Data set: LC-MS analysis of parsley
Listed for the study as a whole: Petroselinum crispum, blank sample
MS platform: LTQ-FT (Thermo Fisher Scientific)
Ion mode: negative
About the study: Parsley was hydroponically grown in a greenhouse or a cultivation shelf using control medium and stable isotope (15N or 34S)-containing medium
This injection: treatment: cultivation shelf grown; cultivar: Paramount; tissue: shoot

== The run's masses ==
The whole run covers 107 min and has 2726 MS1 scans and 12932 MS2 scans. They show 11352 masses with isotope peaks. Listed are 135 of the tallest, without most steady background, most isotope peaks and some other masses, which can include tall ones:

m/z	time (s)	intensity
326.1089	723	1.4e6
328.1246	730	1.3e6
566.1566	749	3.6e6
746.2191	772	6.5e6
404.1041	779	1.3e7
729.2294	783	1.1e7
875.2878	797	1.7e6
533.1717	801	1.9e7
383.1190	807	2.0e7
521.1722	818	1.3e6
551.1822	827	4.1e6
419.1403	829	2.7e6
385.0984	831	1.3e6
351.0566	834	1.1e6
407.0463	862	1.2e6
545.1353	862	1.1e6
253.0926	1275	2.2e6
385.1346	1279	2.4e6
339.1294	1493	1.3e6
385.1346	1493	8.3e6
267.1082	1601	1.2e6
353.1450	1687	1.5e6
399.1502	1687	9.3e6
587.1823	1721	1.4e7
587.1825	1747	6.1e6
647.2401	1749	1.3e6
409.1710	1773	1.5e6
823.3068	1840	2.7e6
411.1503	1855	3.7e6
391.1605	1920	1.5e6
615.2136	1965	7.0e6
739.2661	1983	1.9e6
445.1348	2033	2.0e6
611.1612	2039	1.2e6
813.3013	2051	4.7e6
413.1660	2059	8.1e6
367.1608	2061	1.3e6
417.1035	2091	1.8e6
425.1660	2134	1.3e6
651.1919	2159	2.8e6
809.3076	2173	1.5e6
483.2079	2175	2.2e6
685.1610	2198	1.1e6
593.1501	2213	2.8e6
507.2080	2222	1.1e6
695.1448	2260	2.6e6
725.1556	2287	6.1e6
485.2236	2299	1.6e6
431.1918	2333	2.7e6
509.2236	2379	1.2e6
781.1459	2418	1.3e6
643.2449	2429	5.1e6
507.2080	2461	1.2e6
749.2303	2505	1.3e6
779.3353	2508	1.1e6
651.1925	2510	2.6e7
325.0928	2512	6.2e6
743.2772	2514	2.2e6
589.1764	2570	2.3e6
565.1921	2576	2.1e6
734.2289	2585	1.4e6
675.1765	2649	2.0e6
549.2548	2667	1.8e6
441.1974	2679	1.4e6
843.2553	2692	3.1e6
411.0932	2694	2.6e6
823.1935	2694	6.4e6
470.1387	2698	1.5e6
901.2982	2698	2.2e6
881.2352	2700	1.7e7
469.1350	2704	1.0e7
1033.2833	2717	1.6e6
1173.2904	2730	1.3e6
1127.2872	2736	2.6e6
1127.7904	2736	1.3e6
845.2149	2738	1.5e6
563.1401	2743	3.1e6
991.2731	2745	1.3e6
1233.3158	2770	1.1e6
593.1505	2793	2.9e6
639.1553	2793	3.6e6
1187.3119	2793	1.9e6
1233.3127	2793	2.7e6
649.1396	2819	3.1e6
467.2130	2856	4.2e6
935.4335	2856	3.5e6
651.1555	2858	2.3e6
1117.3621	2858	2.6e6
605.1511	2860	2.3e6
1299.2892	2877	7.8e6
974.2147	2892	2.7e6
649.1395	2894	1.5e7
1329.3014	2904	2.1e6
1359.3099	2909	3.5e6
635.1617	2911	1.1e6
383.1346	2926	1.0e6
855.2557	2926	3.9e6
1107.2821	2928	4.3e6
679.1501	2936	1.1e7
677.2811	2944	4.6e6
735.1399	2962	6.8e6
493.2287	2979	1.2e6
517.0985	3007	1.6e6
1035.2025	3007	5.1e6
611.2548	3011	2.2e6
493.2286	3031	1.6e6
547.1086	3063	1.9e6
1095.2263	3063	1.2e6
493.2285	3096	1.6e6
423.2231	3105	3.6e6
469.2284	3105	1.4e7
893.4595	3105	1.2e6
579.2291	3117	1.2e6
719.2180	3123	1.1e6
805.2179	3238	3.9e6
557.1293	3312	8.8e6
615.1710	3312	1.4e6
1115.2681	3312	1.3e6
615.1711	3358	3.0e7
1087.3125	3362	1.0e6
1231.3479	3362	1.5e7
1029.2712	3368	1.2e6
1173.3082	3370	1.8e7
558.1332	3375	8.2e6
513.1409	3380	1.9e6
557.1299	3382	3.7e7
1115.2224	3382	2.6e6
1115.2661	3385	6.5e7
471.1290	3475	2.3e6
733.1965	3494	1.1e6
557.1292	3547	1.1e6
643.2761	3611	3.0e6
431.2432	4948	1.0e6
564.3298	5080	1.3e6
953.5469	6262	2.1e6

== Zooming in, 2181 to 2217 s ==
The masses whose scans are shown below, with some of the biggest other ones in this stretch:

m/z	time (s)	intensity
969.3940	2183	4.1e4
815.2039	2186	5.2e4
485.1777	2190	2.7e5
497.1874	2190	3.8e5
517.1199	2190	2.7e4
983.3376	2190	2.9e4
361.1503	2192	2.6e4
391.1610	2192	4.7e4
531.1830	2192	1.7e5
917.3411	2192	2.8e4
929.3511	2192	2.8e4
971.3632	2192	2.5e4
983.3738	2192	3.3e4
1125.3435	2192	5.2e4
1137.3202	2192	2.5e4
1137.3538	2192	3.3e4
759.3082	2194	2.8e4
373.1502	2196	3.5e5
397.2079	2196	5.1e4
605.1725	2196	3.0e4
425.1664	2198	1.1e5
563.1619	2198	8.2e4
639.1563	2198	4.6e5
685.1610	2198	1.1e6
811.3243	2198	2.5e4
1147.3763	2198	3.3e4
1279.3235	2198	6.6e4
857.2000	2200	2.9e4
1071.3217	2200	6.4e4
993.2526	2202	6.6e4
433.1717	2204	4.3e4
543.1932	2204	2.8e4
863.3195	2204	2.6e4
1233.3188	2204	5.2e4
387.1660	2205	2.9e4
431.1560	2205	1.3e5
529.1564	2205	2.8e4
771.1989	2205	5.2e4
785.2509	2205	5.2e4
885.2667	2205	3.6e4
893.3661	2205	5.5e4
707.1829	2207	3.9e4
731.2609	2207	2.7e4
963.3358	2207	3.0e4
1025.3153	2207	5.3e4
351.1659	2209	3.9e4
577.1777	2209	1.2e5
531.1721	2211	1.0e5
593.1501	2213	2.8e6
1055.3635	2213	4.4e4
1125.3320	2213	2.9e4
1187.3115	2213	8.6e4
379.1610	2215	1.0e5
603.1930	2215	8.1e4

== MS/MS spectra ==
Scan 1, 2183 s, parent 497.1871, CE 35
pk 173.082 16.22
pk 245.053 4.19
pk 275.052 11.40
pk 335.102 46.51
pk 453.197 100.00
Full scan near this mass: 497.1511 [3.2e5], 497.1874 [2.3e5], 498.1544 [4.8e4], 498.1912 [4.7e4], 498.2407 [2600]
Precursor loses CO2 to 453.197. Tentative formulas, best first: C23H34N2O6PS- 0.09. The spectrum may be mixed.

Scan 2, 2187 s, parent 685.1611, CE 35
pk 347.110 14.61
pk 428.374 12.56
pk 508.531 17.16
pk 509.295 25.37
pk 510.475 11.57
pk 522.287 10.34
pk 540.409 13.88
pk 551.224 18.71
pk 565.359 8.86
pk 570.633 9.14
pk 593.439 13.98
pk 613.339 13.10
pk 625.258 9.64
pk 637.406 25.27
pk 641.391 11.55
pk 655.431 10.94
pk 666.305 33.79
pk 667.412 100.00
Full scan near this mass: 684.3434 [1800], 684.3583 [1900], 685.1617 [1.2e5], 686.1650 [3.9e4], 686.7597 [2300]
Ion formula probably C29H33O19-. This scan alone may not settle the call. Some main peaks are unassigned, so the spectrum may be mixed.

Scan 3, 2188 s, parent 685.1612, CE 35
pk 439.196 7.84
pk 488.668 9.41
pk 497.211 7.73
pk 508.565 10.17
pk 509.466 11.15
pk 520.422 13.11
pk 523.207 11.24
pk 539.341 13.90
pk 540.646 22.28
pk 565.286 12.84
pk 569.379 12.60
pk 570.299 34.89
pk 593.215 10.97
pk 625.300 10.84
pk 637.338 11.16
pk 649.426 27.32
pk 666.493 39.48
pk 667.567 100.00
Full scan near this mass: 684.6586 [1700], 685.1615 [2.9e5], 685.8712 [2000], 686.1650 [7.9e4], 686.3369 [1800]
Ion formula probably C29H33O19-. This scan alone may not settle the call. Some main peaks are unassigned, so the spectrum may be mixed.

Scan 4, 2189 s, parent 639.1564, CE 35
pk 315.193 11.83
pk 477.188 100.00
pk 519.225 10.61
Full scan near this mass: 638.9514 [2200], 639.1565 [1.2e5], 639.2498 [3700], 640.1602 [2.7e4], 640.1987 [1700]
Ion formula probably C28H31O17-. This ion alone may not settle the call. Some main peaks are unassigned, so the spectrum may be mixed.

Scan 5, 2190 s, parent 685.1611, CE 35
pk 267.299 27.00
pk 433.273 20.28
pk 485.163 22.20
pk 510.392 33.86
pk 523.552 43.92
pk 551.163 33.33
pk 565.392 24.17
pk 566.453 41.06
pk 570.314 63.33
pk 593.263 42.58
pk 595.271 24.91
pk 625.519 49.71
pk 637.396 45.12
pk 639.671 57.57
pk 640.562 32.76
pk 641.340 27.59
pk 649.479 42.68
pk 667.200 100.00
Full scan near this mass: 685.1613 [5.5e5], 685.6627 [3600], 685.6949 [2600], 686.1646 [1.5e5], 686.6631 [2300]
Elutes with scan 4, and together they fit one molecule, C28H32O17, as [M-H]- there and [M+HCOO]- here. That would make the ion C29H33O19-.

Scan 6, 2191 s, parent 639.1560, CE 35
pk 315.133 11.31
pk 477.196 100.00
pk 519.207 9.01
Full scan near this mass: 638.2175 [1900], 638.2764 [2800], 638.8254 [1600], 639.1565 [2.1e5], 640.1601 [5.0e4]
Ion formula probably C28H31O17-. This ion alone may not settle the call. Some main peaks are unassigned, so the spectrum may be mixed.

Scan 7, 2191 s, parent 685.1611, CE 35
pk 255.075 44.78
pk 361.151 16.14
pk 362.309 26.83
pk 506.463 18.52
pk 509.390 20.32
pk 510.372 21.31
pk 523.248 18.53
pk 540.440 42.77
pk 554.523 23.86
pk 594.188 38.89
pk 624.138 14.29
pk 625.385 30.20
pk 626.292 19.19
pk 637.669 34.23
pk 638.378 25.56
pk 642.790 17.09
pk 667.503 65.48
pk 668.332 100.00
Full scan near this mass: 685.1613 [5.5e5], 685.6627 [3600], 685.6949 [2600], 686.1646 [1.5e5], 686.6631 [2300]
Appears at about the same time as scan 4, and the two masses fit one molecule, C28H32O17, as [M-H]- there and [M+HCOO]- here. That would make the ion C29H33O19-.

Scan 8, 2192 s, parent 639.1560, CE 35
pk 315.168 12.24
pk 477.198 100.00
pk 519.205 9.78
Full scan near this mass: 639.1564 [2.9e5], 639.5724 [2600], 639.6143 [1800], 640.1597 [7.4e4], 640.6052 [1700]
Ion formula probably C28H31O17-. This ion alone may not settle the call. Some main peaks are unassigned, so the spectrum may be mixed.

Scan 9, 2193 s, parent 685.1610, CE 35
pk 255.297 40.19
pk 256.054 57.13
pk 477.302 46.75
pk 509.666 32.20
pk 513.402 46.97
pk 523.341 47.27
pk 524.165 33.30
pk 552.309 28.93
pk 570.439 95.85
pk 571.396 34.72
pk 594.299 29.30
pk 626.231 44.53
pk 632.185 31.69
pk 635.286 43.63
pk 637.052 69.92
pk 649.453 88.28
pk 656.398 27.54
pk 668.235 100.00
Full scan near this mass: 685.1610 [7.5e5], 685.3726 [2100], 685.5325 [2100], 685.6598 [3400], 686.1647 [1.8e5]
Comes out with scan 4, and the two masses fit one molecule, C28H32O17, as [M-H]- there and [M+HCOO]- here. That would make the ion C29H33O19-.

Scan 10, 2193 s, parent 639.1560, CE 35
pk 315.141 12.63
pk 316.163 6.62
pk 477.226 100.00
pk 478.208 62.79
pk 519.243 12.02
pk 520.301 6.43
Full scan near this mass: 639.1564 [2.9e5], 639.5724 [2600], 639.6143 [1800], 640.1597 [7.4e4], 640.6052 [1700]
Ion formula probably C28H31O17-. This ion alone may not settle the call. Some main peaks are unassigned, so the spectrum may be mixed.

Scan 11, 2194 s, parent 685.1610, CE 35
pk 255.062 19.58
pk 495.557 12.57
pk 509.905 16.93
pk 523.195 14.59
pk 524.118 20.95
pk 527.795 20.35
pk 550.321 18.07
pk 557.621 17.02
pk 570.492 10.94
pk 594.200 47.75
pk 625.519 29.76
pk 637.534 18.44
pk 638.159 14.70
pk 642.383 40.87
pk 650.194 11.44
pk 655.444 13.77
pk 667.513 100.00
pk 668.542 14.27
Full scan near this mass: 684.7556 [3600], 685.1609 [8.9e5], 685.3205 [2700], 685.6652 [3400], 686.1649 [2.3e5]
Appears at about the same time as scan 4, and together they fit one molecule, C28H32O17, as [M-H]- there and [M+HCOO]- here. That would make the ion C29H33O19-.

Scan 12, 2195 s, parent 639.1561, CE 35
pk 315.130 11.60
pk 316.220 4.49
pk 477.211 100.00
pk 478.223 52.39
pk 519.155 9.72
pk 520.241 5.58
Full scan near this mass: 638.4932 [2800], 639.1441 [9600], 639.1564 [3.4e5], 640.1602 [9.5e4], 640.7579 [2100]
Ion formula probably C28H31O17-. This ion alone may not settle the call. Some main peaks are unassigned, so the spectrum may be mixed.

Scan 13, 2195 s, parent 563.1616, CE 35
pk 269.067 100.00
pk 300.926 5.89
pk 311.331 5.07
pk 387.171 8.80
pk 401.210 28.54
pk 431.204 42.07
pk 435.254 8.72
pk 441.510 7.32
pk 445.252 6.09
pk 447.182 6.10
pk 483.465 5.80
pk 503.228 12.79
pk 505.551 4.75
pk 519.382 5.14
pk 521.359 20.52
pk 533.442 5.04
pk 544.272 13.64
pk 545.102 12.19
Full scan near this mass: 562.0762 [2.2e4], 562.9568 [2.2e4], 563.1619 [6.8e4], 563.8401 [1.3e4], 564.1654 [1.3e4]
Ion formula probably C23H31O16-. Some main peaks are unassigned, so the spectrum may be mixed.

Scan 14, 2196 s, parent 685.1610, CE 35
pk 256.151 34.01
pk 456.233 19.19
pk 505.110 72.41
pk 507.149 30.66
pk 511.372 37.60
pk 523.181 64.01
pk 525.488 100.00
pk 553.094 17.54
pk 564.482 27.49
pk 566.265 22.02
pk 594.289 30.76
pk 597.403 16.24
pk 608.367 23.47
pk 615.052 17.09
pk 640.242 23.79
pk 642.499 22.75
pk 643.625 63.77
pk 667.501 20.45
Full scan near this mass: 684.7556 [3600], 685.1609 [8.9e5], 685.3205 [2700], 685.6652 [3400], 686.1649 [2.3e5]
Comes out with scan 4, and together they fit one molecule, C28H32O17, as [M-H]- there and [M+HCOO]- here. So this ion is probably C29H33O19-.

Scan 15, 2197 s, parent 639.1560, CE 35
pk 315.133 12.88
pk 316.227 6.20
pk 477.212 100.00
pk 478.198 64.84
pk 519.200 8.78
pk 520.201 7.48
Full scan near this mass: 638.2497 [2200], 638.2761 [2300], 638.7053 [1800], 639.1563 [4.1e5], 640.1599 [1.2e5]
Ion formula probably C28H31O17-. This ion alone may not settle the call. Some main peaks are unassigned, so the spectrum may be mixed.

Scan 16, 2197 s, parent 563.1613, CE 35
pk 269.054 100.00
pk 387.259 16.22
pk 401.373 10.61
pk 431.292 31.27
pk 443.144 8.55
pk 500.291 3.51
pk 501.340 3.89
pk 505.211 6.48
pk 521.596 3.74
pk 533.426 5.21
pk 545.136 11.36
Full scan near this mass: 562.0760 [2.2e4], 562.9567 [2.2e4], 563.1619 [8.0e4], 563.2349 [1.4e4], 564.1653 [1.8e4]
Ion formula probably C23H31O16-. This scan alone may not settle the call.

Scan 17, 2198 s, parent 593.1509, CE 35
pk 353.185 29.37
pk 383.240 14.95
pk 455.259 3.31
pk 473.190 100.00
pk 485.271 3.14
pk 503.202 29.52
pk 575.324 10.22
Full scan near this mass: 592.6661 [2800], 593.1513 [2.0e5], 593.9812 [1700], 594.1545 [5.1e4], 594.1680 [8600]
Ion formula probably C27H29O15-. This scan alone may not settle the call. Some main peaks are unassigned, so the spectrum may be mixed.

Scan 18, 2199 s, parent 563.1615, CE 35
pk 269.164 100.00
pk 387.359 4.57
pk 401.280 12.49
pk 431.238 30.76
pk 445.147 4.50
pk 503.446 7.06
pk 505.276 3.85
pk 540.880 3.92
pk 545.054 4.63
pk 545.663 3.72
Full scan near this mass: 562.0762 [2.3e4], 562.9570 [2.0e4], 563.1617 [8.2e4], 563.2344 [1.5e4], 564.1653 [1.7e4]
Ion formula probably C23H31O16-. This scan alone may not settle the call. Some main peaks are unassigned, so the spectrum may be mixed.

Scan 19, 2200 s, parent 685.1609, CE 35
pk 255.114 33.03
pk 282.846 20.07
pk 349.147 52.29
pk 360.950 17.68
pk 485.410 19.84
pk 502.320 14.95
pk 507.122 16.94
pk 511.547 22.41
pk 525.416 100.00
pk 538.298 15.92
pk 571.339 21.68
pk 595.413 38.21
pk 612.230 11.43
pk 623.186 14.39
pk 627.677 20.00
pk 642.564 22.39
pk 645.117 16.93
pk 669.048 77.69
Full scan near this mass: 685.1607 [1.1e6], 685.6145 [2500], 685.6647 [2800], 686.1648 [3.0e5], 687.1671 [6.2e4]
Elutes with scan 4, and together they fit one molecule, C28H32O17, as [M-H]- there and [M+HCOO]- here. So this ion is probably C29H33O19-.

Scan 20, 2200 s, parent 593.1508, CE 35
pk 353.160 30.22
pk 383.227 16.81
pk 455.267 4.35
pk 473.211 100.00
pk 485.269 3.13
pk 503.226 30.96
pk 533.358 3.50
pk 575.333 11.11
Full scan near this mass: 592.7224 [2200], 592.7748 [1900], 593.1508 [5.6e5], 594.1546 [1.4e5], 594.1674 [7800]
Ion formula probably C27H29O15-. This scan alone may not settle the call. Some main peaks are unassigned, so the spectrum may be mixed.

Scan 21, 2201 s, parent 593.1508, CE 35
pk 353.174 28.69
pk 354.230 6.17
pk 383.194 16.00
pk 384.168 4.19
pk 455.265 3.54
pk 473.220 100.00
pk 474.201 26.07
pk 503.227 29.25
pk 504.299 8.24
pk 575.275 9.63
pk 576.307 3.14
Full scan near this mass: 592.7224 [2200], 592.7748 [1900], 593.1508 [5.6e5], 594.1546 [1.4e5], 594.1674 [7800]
Ion formula probably C27H29O15-. This scan alone may not settle the call. Some main peaks are unassigned, so the spectrum may be mixed.

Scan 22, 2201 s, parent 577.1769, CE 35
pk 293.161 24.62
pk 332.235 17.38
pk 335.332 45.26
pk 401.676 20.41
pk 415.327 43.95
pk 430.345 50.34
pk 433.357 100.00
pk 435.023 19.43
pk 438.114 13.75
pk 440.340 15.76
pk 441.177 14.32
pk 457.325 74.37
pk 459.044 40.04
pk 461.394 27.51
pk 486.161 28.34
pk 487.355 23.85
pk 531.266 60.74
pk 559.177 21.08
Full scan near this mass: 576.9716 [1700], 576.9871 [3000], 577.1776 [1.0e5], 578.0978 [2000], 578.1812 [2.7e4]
Ion formula probably C24H33O16-. Some main peaks are unassigned, so the spectrum may be mixed.

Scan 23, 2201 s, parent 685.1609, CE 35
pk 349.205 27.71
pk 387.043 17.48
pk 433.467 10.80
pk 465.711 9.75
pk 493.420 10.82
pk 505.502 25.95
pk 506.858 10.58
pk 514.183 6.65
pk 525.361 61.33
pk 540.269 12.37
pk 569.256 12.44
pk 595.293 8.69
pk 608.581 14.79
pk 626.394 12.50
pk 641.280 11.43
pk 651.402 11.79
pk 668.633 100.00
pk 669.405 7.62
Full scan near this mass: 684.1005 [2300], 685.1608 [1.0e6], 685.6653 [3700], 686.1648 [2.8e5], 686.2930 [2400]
This mass peaks at the same time as that of scan 4, and the two masses fit one molecule, C28H32O17, as [M-H]- there and [M+HCOO]- here. The ion is then C29H33O19-.

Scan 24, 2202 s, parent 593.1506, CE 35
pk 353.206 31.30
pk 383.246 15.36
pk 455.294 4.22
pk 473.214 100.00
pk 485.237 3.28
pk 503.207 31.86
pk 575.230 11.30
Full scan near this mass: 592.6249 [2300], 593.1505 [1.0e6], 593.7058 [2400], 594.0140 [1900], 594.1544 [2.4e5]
Ion formula probably C27H29O15-. This scan alone may not settle the call. Some main peaks are unassigned, so the spectrum may be mixed.

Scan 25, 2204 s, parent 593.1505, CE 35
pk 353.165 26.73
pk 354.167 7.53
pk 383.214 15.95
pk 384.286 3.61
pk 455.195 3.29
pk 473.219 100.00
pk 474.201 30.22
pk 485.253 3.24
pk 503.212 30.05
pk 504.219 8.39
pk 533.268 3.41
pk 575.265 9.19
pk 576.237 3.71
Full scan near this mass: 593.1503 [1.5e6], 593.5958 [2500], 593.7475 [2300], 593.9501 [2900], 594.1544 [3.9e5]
Ion formula probably C27H29O15-. This scan alone may not settle the call. Some main peaks are unassigned, so the spectrum may be mixed.

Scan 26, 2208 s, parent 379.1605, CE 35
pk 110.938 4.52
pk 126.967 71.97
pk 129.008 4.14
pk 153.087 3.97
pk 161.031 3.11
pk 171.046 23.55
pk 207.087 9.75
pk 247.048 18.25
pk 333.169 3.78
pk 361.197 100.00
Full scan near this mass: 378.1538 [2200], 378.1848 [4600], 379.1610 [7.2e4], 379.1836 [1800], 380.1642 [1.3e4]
Composition C16H27O10-; not identified further. This scan alone may not settle the call. Some main peaks are unassigned, so the spectrum may be mixed.

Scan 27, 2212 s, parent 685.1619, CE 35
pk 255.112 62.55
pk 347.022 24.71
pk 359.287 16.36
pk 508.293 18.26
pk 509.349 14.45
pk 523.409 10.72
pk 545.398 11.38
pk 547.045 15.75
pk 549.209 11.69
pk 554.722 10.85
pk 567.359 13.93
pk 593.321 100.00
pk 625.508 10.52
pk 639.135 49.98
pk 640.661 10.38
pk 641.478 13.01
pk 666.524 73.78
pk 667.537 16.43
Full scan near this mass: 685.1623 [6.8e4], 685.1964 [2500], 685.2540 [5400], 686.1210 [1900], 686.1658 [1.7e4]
This mass peaks at the same time as that of scan 4, and together they fit one molecule, C28H32O17, as [M-H]- there and [M+HCOO]- here. The ion is then C29H33O19-.

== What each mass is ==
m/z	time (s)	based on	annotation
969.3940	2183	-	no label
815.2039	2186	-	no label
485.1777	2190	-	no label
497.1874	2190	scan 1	no label
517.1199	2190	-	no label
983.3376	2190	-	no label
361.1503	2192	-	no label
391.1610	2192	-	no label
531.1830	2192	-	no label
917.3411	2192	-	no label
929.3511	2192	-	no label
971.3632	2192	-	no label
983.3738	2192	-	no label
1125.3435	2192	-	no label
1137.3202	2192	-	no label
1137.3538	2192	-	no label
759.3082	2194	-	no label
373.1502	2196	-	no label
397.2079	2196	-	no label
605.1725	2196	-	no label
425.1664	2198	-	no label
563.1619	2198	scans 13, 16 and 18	tentatively C23H31O16- (the spectrum may be mixed)
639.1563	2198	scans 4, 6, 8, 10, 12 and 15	tentatively C28H31O17- (the spectrum may be mixed), which with 685.1610 and 1279.3235 fits [M-H]- of C28H32O17
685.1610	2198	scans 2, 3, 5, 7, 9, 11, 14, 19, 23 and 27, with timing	probably [M+HCOO]- of the molecule that gives 639.1563 (tentatively C28H32O17)
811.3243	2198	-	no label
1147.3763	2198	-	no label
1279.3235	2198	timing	probably [2M-H]- of the molecule that gives 639.1563 (tentatively C28H32O17)
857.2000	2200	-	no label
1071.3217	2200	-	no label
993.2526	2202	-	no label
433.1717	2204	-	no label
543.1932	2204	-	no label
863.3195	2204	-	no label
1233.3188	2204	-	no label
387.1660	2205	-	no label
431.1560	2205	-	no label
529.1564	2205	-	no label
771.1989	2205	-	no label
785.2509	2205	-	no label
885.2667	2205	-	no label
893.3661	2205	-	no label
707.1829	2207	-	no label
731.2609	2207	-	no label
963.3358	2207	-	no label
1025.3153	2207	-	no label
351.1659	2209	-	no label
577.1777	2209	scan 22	tentatively C24H33O16- (the spectrum may be mixed)
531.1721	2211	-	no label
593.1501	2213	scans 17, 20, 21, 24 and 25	tentatively C27H29O15- (the spectrum may be mixed)
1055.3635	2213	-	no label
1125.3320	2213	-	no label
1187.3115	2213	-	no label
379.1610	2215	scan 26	probably C16H27O10- (the spectrum may be mixed)
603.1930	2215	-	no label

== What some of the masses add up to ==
- At 2198 s, 3 masses probably come from one molecule, C28H32O17: 639.1563 [M-H]-, 685.1610 [M+HCOO]- and 1279.3235 [2M-H]-.